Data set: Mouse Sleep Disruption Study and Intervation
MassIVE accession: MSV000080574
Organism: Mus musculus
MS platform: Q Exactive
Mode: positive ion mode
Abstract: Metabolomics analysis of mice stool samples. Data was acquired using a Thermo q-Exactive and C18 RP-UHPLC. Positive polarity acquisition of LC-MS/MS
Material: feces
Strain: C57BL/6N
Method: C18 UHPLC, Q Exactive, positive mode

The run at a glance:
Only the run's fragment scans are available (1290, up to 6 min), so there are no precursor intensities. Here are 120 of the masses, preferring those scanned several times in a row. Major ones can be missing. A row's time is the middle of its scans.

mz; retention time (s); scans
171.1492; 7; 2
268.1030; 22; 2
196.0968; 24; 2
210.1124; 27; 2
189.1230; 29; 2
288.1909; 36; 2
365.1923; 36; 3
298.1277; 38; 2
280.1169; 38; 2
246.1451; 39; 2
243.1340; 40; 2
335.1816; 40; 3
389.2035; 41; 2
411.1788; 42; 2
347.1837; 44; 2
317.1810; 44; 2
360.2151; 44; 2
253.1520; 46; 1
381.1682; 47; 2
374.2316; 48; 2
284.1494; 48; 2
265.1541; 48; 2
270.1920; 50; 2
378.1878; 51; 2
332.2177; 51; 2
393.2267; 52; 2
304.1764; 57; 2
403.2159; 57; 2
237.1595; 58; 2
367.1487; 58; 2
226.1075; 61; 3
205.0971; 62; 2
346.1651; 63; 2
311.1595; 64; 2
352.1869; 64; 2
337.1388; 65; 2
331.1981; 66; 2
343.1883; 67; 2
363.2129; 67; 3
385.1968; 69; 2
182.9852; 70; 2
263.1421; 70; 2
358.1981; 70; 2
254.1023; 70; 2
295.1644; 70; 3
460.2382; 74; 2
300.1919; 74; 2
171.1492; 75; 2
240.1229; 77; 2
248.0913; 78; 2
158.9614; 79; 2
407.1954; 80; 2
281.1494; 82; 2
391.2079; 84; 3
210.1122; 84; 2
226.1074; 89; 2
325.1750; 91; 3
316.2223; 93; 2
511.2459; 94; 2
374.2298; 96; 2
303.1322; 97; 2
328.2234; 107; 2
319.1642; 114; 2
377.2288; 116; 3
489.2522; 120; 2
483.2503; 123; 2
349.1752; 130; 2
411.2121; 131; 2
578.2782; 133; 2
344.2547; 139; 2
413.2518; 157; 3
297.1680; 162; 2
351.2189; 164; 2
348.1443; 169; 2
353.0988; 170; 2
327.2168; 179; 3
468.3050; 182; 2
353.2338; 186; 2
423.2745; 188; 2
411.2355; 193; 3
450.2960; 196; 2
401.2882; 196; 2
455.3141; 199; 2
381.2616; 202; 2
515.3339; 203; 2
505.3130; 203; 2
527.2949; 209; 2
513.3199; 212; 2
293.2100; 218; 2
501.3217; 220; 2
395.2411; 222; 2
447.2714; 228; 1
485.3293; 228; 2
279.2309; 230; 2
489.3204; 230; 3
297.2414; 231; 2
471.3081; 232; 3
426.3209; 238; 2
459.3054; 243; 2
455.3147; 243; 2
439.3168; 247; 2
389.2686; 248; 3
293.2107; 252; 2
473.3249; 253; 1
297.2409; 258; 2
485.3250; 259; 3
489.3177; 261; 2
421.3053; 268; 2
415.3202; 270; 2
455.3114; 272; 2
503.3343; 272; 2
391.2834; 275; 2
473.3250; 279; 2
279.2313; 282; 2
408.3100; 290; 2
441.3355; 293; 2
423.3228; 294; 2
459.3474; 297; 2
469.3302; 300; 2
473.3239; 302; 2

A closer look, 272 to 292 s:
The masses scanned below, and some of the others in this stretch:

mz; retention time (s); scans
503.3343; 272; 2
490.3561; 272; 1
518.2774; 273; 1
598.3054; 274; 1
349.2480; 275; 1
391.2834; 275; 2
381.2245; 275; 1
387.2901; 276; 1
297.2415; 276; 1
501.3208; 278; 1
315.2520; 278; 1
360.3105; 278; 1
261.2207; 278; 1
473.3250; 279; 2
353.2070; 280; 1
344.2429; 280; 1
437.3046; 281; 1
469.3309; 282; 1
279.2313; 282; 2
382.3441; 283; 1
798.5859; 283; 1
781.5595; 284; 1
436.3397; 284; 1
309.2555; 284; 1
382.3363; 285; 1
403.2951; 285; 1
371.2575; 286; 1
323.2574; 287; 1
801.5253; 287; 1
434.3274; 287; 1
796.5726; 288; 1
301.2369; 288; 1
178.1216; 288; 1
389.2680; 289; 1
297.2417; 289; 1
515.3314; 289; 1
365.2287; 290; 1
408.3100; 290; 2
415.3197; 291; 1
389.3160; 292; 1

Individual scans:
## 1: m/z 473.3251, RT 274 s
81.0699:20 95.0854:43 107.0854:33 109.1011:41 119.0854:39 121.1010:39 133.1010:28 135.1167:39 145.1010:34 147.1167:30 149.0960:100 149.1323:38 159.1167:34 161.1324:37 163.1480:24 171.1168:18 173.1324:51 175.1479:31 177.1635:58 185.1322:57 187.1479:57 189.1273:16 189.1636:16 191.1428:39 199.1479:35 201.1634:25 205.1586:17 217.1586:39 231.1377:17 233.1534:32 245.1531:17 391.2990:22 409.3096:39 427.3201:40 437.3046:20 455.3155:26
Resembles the [M+H]+ spectrum of Platanic acid (CC(=O)C1CCC2(C(=O)O)CCC3(C)C(CCC4C5(C)CCC(O)C(C)(C)C5CCC43C)C12, m/z 459.3469); the precursor differs by +O -H2. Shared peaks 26, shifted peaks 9. So [M+H]+ of C29H44O5. Probably CH2 oxidized to a carbonyl; the site is not known. The link is tentative.
Annotated peaks:
- 455.3155: C29H43O4+
- 437.3046: C29H41O3+
- 427.3201: C28H43O3+
- 409.3096: C28H41O2+
- 391.2990: C28H39O+
- 233.1534: C15H21O2+
- 217.1586: C15H21O+
- 205.1586: C14H21O+
- 201.1634: C15H21+
- 191.1428: C13H19O+
- 189.1636: C14H21+
- 189.1273: C13H17O+
- 187.1479: C14H19+
- 185.1322: C14H17+
- 177.1635: C13H21+
- 175.1479: C13H19+
- 173.1324: C13H17+
- 171.1168: C13H15+
- 163.1480: C12H19+
- 161.1324: C12H17+
- 159.1167: C12H15+
- 149.1323: C11H17+
- 149.0960: C10H13O+
- 147.1167: C11H15+
- 145.1010: C11H13+
- 135.1167: C10H15+
- 133.1010: C10H13+
- 121.1010: C9H13+
- 119.0854: C9H11+
- 109.1011: C8H13+
- 107.0854: C8H11+
- 95.0854: C7H11+
- 81.0699: C6H9+

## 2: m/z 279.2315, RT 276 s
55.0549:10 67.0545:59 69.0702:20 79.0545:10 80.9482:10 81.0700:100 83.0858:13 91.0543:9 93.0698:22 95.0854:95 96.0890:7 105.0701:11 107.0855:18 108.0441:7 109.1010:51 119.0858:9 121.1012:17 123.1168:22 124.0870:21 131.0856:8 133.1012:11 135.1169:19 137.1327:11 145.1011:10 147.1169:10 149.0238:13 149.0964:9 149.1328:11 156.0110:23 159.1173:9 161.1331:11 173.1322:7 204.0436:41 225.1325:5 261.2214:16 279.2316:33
Ion formula C18H31O2+; adduct and structure open. (p = 1.00). Class: Fatty Acyls.
Annotated peaks:
- 279.2316: precursor
- 261.2214: C18H29O+
- 161.1331: C12H17+
- 149.1328: C11H17+
- 149.0964: C10H13O+
- 147.1169: C11H15+
- 145.1011: C11H13+
- 137.1327: C10H17+
- 135.1169: C10H15+
- 133.1012: C10H13+
- 131.0856: C10H11+
- 123.1168: C9H15+
- 121.1012: C9H13+
- 119.0858: C9H11+
- 109.1010: C8H13+
- 107.0855: C8H11+
- 105.0701: C8H9+
- 95.0854: C7H11+
- 93.0698: C7H9+
- 91.0543: C7H7+
- 83.0858: C6H11+
- 81.0700: C6H9+
- 79.0545: C6H7+
- 69.0702: C5H9+
- 67.0545: C5H7+
- 55.0549: C4H7+

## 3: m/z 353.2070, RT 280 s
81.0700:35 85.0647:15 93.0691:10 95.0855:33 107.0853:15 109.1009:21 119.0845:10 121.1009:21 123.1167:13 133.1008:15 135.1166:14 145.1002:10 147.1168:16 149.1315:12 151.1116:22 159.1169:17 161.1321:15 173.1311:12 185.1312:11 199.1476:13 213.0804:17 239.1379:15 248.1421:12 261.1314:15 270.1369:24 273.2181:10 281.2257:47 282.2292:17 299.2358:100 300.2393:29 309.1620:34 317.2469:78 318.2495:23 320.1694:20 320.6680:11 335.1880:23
Low-mass fragments fit 161.1321 C12H17+, 159.1169 C12H15+, 147.1168 C11H15+, 135.1166 C10H15+, 133.1008 C10H13+, 123.1167 C9H15+, 121.1009 C9H13+, 109.1009 C8H13+, 107.0853 C8H11+, 95.0855 C7H11+, 81.0700 C6H9+.

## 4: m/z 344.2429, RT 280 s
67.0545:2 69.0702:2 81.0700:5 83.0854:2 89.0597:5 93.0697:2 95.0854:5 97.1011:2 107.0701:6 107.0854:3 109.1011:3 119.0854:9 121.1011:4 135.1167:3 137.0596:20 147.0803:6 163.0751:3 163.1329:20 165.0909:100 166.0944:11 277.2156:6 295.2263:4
C18H34NO5+; most likely C18H30O5 as [M+NH4]+. No structure assigned. (p = 0.90).
Annotated peaks:
- 165.0909: C10H13O2+
- 163.1329: C8H19O3+
- 147.0803: C10H11O+
- 137.0596: C8H9O2+
- 121.1011: C9H13+
- 119.0854: C9H11+
- 107.0701: C4H11O3+
- 95.0854: C7H11+
- 81.0700: C6H9+

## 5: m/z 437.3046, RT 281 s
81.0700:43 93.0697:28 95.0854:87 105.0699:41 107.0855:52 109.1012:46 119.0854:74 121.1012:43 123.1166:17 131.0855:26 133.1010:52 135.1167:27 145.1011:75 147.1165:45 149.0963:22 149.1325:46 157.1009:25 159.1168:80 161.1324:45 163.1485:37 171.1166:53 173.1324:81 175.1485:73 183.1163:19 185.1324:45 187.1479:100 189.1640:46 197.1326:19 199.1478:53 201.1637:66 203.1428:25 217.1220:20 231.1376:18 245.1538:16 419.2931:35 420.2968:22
Comes out with scan 1, and together they fit one molecule, C29H44O5, as [M+H]+ there and [M+H-2H2O]+ here. From this scan alone: Best ion formula, uncertain: C27H42NaO3+. Another ion of the same compound would help confirm this. (p = 0.84).
Annotated peaks:
- 420.2968: C27H41NaO2+•
- 419.2931: C27H40NaO2+
- 245.1538: C16H21O2+
- 231.1376: C15H19O2+
- 217.1220: C14H17O2+
- 203.1428: C14H19O+
- 201.1637: C15H21+
- 199.1478: C15H19+
- 197.1326: C15H17+
- 189.1640: C14H21+
- 187.1479: C14H19+
- 185.1324: C14H17+
- 183.1163: C14H15+
- 175.1485: C13H19+
- 173.1324: C13H17+
- 171.1166: C13H15+
- 163.1485: C12H19+
- 161.1324: C12H17+
- 159.1168: C12H15+
- 157.1009: C12H13+
- 149.1325: C11H17+
- 149.0963: C10H13O+
- 147.1165: C11H15+
- 145.1011: C11H13+
- 135.1167: C10H15+
- 133.1010: C10H13+
- 131.0855: C10H11+
- 123.1166: C9H15+
- 121.1012: C9H13+
- 119.0854: C9H11+
- 109.1012: C8H13+
- 107.0855: C8H11+
- 105.0699: C8H9+
- 95.0854: C7H11+
- 93.0697: C7H9+
- 81.0700: C6H9+

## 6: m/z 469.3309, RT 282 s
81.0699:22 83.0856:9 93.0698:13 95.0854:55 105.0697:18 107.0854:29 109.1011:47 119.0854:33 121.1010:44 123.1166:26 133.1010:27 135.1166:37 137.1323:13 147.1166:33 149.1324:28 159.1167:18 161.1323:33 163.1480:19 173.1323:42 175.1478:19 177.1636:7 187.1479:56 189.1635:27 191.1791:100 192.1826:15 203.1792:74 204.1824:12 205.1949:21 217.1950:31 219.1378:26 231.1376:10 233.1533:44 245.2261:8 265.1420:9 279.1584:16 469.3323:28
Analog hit: 3-O-acetyl-11-hydroxy-beta-boswellic acid | CC(=O)OC1CCC2(C)C(CCC3(C)C2C(O)C=C2C4C(C)C(C)CCC4(C)CCC23C)C1(C)C(=O)O | [M+H-H2O]+ | delta -28.0313 | -C2H4. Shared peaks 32, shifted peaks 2. Ion formula C30H45O4+. The formula is firmer than the structure.
Annotated peaks:
- 469.3323: precursor
- 245.2261: C18H29+
- 233.1533: C15H21O2+
- 231.1376: C15H19O2+
- 219.1378: C14H19O2+
- 217.1950: C16H25+
- 205.1949: C15H25+
- 203.1792: C15H23+
- 191.1791: C14H23+
- 189.1635: C14H21+
- 187.1479: C14H19+
- 177.1636: C13H21+
- 175.1478: C13H19+
- 173.1323: C13H17+
- 163.1480: C12H19+
- 161.1323: C12H17+
- 159.1167: C12H15+
- 149.1324: C11H17+
- 147.1166: C11H15+
- 137.1323: C10H17+
- 135.1166: C10H15+
- 133.1010: C10H13+
- 123.1166: C9H15+
- 121.1010: C9H13+
- 119.0854: C9H11+
- 109.1011: C8H13+
- 107.0854: C8H11+
- 105.0697: C8H9+
- 95.0854: C7H11+
- 93.0698: C7H9+
- 83.0856: C6H11+
- 81.0699: C6H9+

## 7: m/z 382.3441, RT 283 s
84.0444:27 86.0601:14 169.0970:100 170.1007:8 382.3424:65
Tentative formulas, best first: C22H44N3O2+ 0.61. Top candidate: [M+H]+ of C22H43N3O2. Under C22H44N3O2+: fragments: 169.0970 C8H13N2O2+, 86.0601 C4H8NO+, 84.0444 C4H6NO+.

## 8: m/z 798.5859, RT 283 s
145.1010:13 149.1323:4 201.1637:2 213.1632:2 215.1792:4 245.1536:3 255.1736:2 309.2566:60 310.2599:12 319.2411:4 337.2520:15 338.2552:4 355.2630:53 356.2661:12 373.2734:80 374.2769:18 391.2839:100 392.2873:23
Likely 12-Ketolithocholic acid, CC(CCC(=O)O)C1CCC2C3CCC4CC(O)CCC4(C)C3CC(=O)C12C or a close isomer (C24H38O4, [2M+NH4]+). (p = 0.78). Class: Steroids and steroid derivatives. Another ion of the same compound would help confirm this.
Annotated peaks:
- 391.2839: C24H39O4+
- 373.2734: C24H37O3+
- 355.2630: C24H35O2+
- 337.2520: C24H33O+
- 309.2566: C23H33+
- 215.1792: C16H23+
- 149.1323: C11H17+
- 145.1010: C11H13+

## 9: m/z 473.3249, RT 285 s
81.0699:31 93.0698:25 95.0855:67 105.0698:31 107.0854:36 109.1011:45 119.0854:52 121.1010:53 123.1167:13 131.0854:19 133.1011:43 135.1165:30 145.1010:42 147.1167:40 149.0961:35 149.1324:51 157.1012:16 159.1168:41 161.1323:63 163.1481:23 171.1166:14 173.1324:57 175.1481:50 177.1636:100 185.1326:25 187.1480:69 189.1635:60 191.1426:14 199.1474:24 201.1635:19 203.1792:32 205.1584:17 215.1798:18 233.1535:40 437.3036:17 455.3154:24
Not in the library, but it fragments like Platanic acid (CC(=O)C1CCC2(C(=O)O)CCC3(C)C(CCC4C5(C)CCC(O)C(C)(C)C5CCC43C)C12) offset by +13.9793 = +O -H2. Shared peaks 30, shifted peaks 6. Ion C29H45O5+, neutral C29H44O5. Reads as CH2 oxidized to a carbonyl. The formula is firmer than the structure.
Annotated peaks:
- 455.3154: C29H43O4+
- 437.3036: C29H41O3+
- 233.1535: C15H21O2+
- 215.1798: C16H23+
- 205.1584: C14H21O+
- 203.1792: C15H23+
- 201.1635: C15H21+
- 191.1426: C13H19O+
- 189.1635: C14H21+
- 187.1480: C14H19+
- 185.1326: C14H17+
- 177.1636: C13H21+
- 175.1481: C13H19+
- 173.1324: C13H17+
- 171.1166: C13H15+
- 163.1481: C12H19+
- 161.1323: C12H17+
- 159.1168: C12H15+
- 149.1324: C11H17+
- 149.0961: C10H13O+
- 147.1167: C11H15+
- 145.1010: C11H13+
- 135.1165: C10H15+
- 133.1011: C10H13+
- 131.0854: C10H11+
- 123.1167: C9H15+
- 121.1010: C9H13+
- 119.0854: C9H11+
- 109.1011: C8H13+
- 107.0854: C8H11+
- 105.0698: C8H9+
- 95.0855: C7H11+
- 93.0698: C7H9+
- 81.0699: C6H9+

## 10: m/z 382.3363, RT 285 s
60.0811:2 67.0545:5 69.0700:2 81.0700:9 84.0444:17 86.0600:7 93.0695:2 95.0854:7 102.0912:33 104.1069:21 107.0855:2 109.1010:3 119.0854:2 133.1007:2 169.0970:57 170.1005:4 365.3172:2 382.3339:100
Low-mass fragments fit 109.1010 C8H13+, 104.1069 C5H14NO+, 95.0854 C7H11+, 86.0600 C4H8NO+, 84.0444 C4H6NO+, 81.0700 C6H9+, 67.0545 C5H7+. Often a marker: 104.1069 (choline), 84.0444 (glutamate or glutamine fragment); isomers are possible.

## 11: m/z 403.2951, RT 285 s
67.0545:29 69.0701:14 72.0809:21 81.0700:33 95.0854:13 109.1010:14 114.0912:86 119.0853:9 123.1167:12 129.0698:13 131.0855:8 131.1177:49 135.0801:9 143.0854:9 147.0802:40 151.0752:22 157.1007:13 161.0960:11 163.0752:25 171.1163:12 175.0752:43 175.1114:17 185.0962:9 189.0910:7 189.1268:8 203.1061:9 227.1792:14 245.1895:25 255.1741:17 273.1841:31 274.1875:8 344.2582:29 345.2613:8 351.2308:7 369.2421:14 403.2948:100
Best ion formula, uncertain: C24H39N2O3+. (p = 0.52).
Annotated peaks:
- 403.2948: precursor
- 344.2582: C22H34NO2+
- 273.1841: C18H25O2+
- 255.1741: C18H23O+
- 245.1895: C17H25O+
- 227.1792: C17H23+
- 203.1061: C13H15O2+
- 189.1268: C13H17O+
- 189.0910: C12H13O2+
- 185.0962: C13H13O+
- 175.1114: C12H15O+
- 175.0752: C11H11O2+
- 171.1163: C13H15+
- 163.0752: C10H11O2+
- 161.0960: C11H13O+
- 157.1007: C12H13+
- 151.0752: C9H11O2+
- 147.0802: C10H11O+
- 143.0854: C11H11+
- 135.0801: C9H11O+
- 131.1177: C6H15N2O+
- 131.0855: C10H11+
- 129.0698: C10H9+
- 123.1167: C9H15+
- 119.0853: C9H11+
- 114.0912: C6H12NO+
- 109.1010: C8H13+
- 95.0854: C7H11+
- 81.0700: C6H9+
- 72.0809: C4H10N+
- 69.0701: C5H9+
- 67.0545: C5H7+

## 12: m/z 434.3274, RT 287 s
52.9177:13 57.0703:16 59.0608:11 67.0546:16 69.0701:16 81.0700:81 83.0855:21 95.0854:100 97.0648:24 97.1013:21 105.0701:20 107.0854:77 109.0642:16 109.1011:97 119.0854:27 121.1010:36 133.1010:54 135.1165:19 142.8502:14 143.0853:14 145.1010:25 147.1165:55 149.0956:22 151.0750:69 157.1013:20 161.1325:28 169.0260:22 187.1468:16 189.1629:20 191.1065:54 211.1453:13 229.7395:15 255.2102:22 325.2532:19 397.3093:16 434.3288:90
Best ion formula, uncertain: C26H44NO4+. (p = 0.80).
Annotated peaks:
- 434.3288: precursor
- 325.2532: C23H33O+
- 255.2102: C19H27+
- 191.1065: C12H15O2+
- 189.1629: C14H21+
- 187.1468: C14H19+
- 161.1325: C12H17+
- 157.1013: C12H13+
- 151.0750: C9H11O2+
- 149.0956: C10H13O+
- 147.1165: C11H15+
- 145.1010: C11H13+
- 143.0853: C11H11+
- 135.1165: C10H15+
- 133.1010: C10H13+
- 121.1010: C9H13+
- 119.0854: C9H11+
- 109.1011: C8H13+
- 109.0642: C7H9O+
- 107.0854: C8H11+
- 105.0701: C8H9+
- 97.1013: C7H13+
- 97.0648: C6H9O+
- 95.0854: C7H11+
- 83.0855: C6H11+
- 81.0700: C6H9+
- 69.0701: C5H9+
- 67.0546: C5H7+
- 57.0703: C4H9+

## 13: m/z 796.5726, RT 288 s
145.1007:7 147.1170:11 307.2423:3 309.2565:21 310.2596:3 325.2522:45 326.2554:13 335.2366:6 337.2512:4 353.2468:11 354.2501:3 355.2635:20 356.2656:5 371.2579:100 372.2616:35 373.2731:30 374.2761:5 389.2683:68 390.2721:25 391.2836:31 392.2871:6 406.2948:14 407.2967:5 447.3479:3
Best ion formula, uncertain: C48H78NO8+. (p = 0.61).
Chance of each structure for C48H74O8 [M+NH4]+:
- CC(CCC(=O)O)C1CCC2C3CCC4CC(OC(=O)CCC(C)C5CCC6C7C(O)CC8CC(O)CCC8(C)C7CC(=O)C56C)CCC4(C)C3CC(=O)C12C (in silico): 0.13
- other: 0.87
Annotated peaks:
- 406.2948: C24H40NO4+
- 391.2836: C24H39O4+
- 389.2683: C24H37O4+
- 373.2731: C24H37O3+
- 371.2579: C24H35O3+
- 355.2635: C24H35O2+
- 353.2468: C24H33O2+
- 335.2366: C24H31O+
- 325.2522: C23H33O+
- 309.2565: C23H33+
- 147.1170: C11H15+
- 145.1007: C11H13+

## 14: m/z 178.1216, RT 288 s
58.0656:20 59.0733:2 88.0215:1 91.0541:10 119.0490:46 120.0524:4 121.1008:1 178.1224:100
Ion formula C11H16NO+; adduct and structure open. (p = 1.00).
Chance of each structure for C11H16NO [M]+:
- (3-formylphenyl)methyl-trimethylazanium, C[N+](C)(C)Cc1cccc(C=O)c1: 0.34
- (2-formylphenyl)methyl-trimethylazanium, C[N+](C)(C)Cc1ccccc1C=O: 0.27
- trimethyl(phenacyl)azanium, C[N+](C)(C)CC(=O)c1ccccc1: 0.16
- (4-formylphenyl)methyl-trimethylazanium, C[N+](C)(C)Cc1ccc(C=O)cc1: 0.04
- other: 0.19
Annotated peaks:
- 178.1224: precursor
- 119.0490: C8H7O+
- 91.0541: C7H7+
- 58.0656: C3H8N+

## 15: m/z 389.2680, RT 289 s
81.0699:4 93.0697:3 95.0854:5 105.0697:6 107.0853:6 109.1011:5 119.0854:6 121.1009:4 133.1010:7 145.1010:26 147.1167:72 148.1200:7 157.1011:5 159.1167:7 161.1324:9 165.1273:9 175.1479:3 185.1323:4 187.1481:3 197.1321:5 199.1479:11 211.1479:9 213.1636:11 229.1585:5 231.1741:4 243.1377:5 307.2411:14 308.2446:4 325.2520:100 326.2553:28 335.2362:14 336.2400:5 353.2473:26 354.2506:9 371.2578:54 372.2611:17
Ion formula C24H37O4+; adduct and structure open. (p = 1.00).
Annotated peaks:
- 371.2578: C24H35O3+
- 353.2473: C24H33O2+
- 335.2362: C24H31O+
- 325.2520: C23H33O+
- 307.2411: C23H31+
- 243.1377: C16H19O2+
- 231.1741: C16H23O+
- 229.1585: C16H21O+
- 213.1636: C16H21+
- 211.1479: C16H19+
- 199.1479: C15H19+
- 197.1321: C15H17+
- 185.1323: C14H17+
- 165.1273: C11H17O+
- 161.1324: C12H17+
- 159.1167: C12H15+
- 157.1011: C12H13+
- 147.1167: C11H15+
- 145.1010: C11H13+
- 133.1010: C10H13+
- 119.0854: C9H11+
- 109.1011: C8H13+
- 107.0853: C8H11+
- 105.0697: C8H9+
- 95.0854: C7H11+

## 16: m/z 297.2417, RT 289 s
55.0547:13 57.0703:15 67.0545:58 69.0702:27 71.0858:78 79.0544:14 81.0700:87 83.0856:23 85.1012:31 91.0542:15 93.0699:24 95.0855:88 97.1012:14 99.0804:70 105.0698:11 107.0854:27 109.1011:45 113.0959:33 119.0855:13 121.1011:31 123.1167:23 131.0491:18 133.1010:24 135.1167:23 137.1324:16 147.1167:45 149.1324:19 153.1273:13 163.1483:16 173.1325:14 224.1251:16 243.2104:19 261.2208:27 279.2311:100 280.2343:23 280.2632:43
Ion formula C18H33O3+; adduct and structure open. (p = 1.00).
Annotated peaks:
- 279.2311: C18H31O2+
- 261.2208: C18H29O+
- 243.2104: C18H27+
- 163.1483: C12H19+
- 153.1273: C10H17O+
- 149.1324: C11H17+
- 147.1167: C11H15+
- 137.1324: C10H17+
- 135.1167: C10H15+
- 133.1010: C10H13+
- 123.1167: C9H15+
- 121.1011: C9H13+
- 119.0855: C9H11+
- 113.0959: C7H13O+
- 109.1011: C8H13+
- 107.0854: C8H11+
- 105.0698: C8H9+
- 99.0804: C6H11O+
- 97.1012: C7H13+
- 95.0855: C7H11+
- 93.0699: C7H9+
- 91.0542: C7H7+
- 85.1012: C6H13+
- 83.0856: C6H11+
- 81.0700: C6H9+
- 79.0544: C6H7+
- 71.0858: C5H11+
- 69.0702: C5H9+
- 67.0545: C5H7+
- 57.0703: C4H9+
- 55.0547: C4H7+

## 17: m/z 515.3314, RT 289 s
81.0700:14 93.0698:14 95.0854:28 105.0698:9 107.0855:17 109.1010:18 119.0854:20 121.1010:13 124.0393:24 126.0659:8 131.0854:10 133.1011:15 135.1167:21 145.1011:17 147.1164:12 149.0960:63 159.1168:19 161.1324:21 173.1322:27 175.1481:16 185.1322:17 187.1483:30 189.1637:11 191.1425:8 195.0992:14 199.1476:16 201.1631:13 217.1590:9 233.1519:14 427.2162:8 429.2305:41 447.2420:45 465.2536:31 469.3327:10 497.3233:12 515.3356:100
Best ion formula, uncertain: C31H47O6+. This scan alone may not settle the call. (p = 0.85).
Annotated peaks:
- 515.3356: precursor
- 497.3233: C31H45O5+
- 469.3327: C30H45O4+
- 233.1519: C15H21O2+
- 217.1590: C15H21O+
- 201.1631: C15H21+
- 199.1476: C15H19+
- 191.1425: C13H19O+
- 189.1637: C14H21+
- 187.1483: C14H19+
- 185.1322: C14H17+
- 175.1481: C13H19+
- 173.1322: C13H17+
- 161.1324: C12H17+
- 159.1168: C12H15+
- 149.0960: C10H13O+
- 147.1164: C11H15+
- 145.1011: C11H13+
- 135.1167: C10H15+
- 133.1011: C10H13+
- 131.0854: C10H11+
- 121.1010: C9H13+
- 119.0854: C9H11+
- 109.1010: C8H13+
- 107.0855: C8H11+
- 105.0698: C8H9+
- 95.0854: C7H11+
- 93.0698: C7H9+
- 81.0700: C6H9+

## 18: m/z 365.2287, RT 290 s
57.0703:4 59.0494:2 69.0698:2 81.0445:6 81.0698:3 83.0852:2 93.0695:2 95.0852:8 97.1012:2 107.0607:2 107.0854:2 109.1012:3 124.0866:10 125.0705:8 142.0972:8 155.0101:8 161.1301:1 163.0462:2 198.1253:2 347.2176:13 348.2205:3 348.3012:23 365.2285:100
Best ion formula, uncertain: C19H34NaO5+. Another ion of the same compound would help confirm this. (p = 0.51).
Annotated peaks:
- 365.2285: precursor
- 347.2176: C19H32NaO4+
- 109.1012: C8H13+
- 107.0854: C8H11+
- 97.1012: C7H13+
- 95.0852: C7H11+
- 93.0695: C7H9+
- 83.0852: C6H11+
- 81.0698: C6H9+
- 69.0698: C5H9+
- 59.0494: C3H7O+
- 57.0703: C4H9+

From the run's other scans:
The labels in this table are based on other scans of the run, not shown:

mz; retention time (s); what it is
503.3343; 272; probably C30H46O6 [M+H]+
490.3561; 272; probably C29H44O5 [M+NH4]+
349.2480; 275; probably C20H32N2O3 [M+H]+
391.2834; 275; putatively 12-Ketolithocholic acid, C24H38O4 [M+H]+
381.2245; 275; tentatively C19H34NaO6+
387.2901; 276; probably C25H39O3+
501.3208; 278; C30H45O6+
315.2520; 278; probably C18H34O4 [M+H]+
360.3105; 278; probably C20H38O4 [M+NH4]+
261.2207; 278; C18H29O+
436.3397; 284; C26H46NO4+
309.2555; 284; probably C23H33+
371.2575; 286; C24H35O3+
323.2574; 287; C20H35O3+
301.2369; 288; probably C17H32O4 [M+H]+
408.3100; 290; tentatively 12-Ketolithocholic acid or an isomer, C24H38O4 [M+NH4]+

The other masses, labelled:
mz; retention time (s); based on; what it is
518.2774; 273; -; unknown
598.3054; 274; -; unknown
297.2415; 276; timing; probably [M+H-H2O]+ of the molecule that gives 315.2520 (C18H34O4)
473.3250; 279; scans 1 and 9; probably C29H44O5 [M+H]+
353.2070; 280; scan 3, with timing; probably [M+K]+ of the molecule that gives 315.2520 (C18H34O4)
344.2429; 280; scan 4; probably C18H30O5 [M+NH4]+
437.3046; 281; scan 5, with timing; tentatively C27H42NaO3+, though it may just be [M+H-2H2O]+ of the molecule that gives 473.3250 (C29H44O5)
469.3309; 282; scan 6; C30H45O4+
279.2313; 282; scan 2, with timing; probably [M+H-2H2O]+ of the molecule that gives 315.2520 (C18H34O4)
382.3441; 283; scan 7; unknown
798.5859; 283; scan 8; likely 12-Ketolithocholic acid or an isomer, C24H38O4 [2M+NH4]+
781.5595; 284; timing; probably [2M+H]+ of the molecule that gives 798.5859 (likely 12-Ketolithocholic acid or an isomer)
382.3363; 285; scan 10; unknown
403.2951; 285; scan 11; tentatively C24H39N2O3+
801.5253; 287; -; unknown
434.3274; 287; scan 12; tentatively C26H44NO4+
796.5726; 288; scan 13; tentatively C48H78NO8+
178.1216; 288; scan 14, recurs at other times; C11H16NO+ (perhaps background, or a peak's tail)
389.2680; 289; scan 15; C24H37O4+
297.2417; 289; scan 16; C18H33O3+
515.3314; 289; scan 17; tentatively C31H47O6+
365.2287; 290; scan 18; tentatively C19H34NaO5+
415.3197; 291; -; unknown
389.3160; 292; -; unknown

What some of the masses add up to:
- At 278 s, 4 masses probably come from one molecule, C18H34O4: 315.2520 [M+H]+, 353.2070 [M+K]+, 297.2415 [M+H-H2O]+ and 279.2313 [M+H-2H2O]+.
- At 283 s, 2 masses probably come from one molecule, likely 12-Ketolithocholic acid or an isomer (C24H38O4): 798.5859 [2M+NH4]+ and 781.5595 [2M+H]+.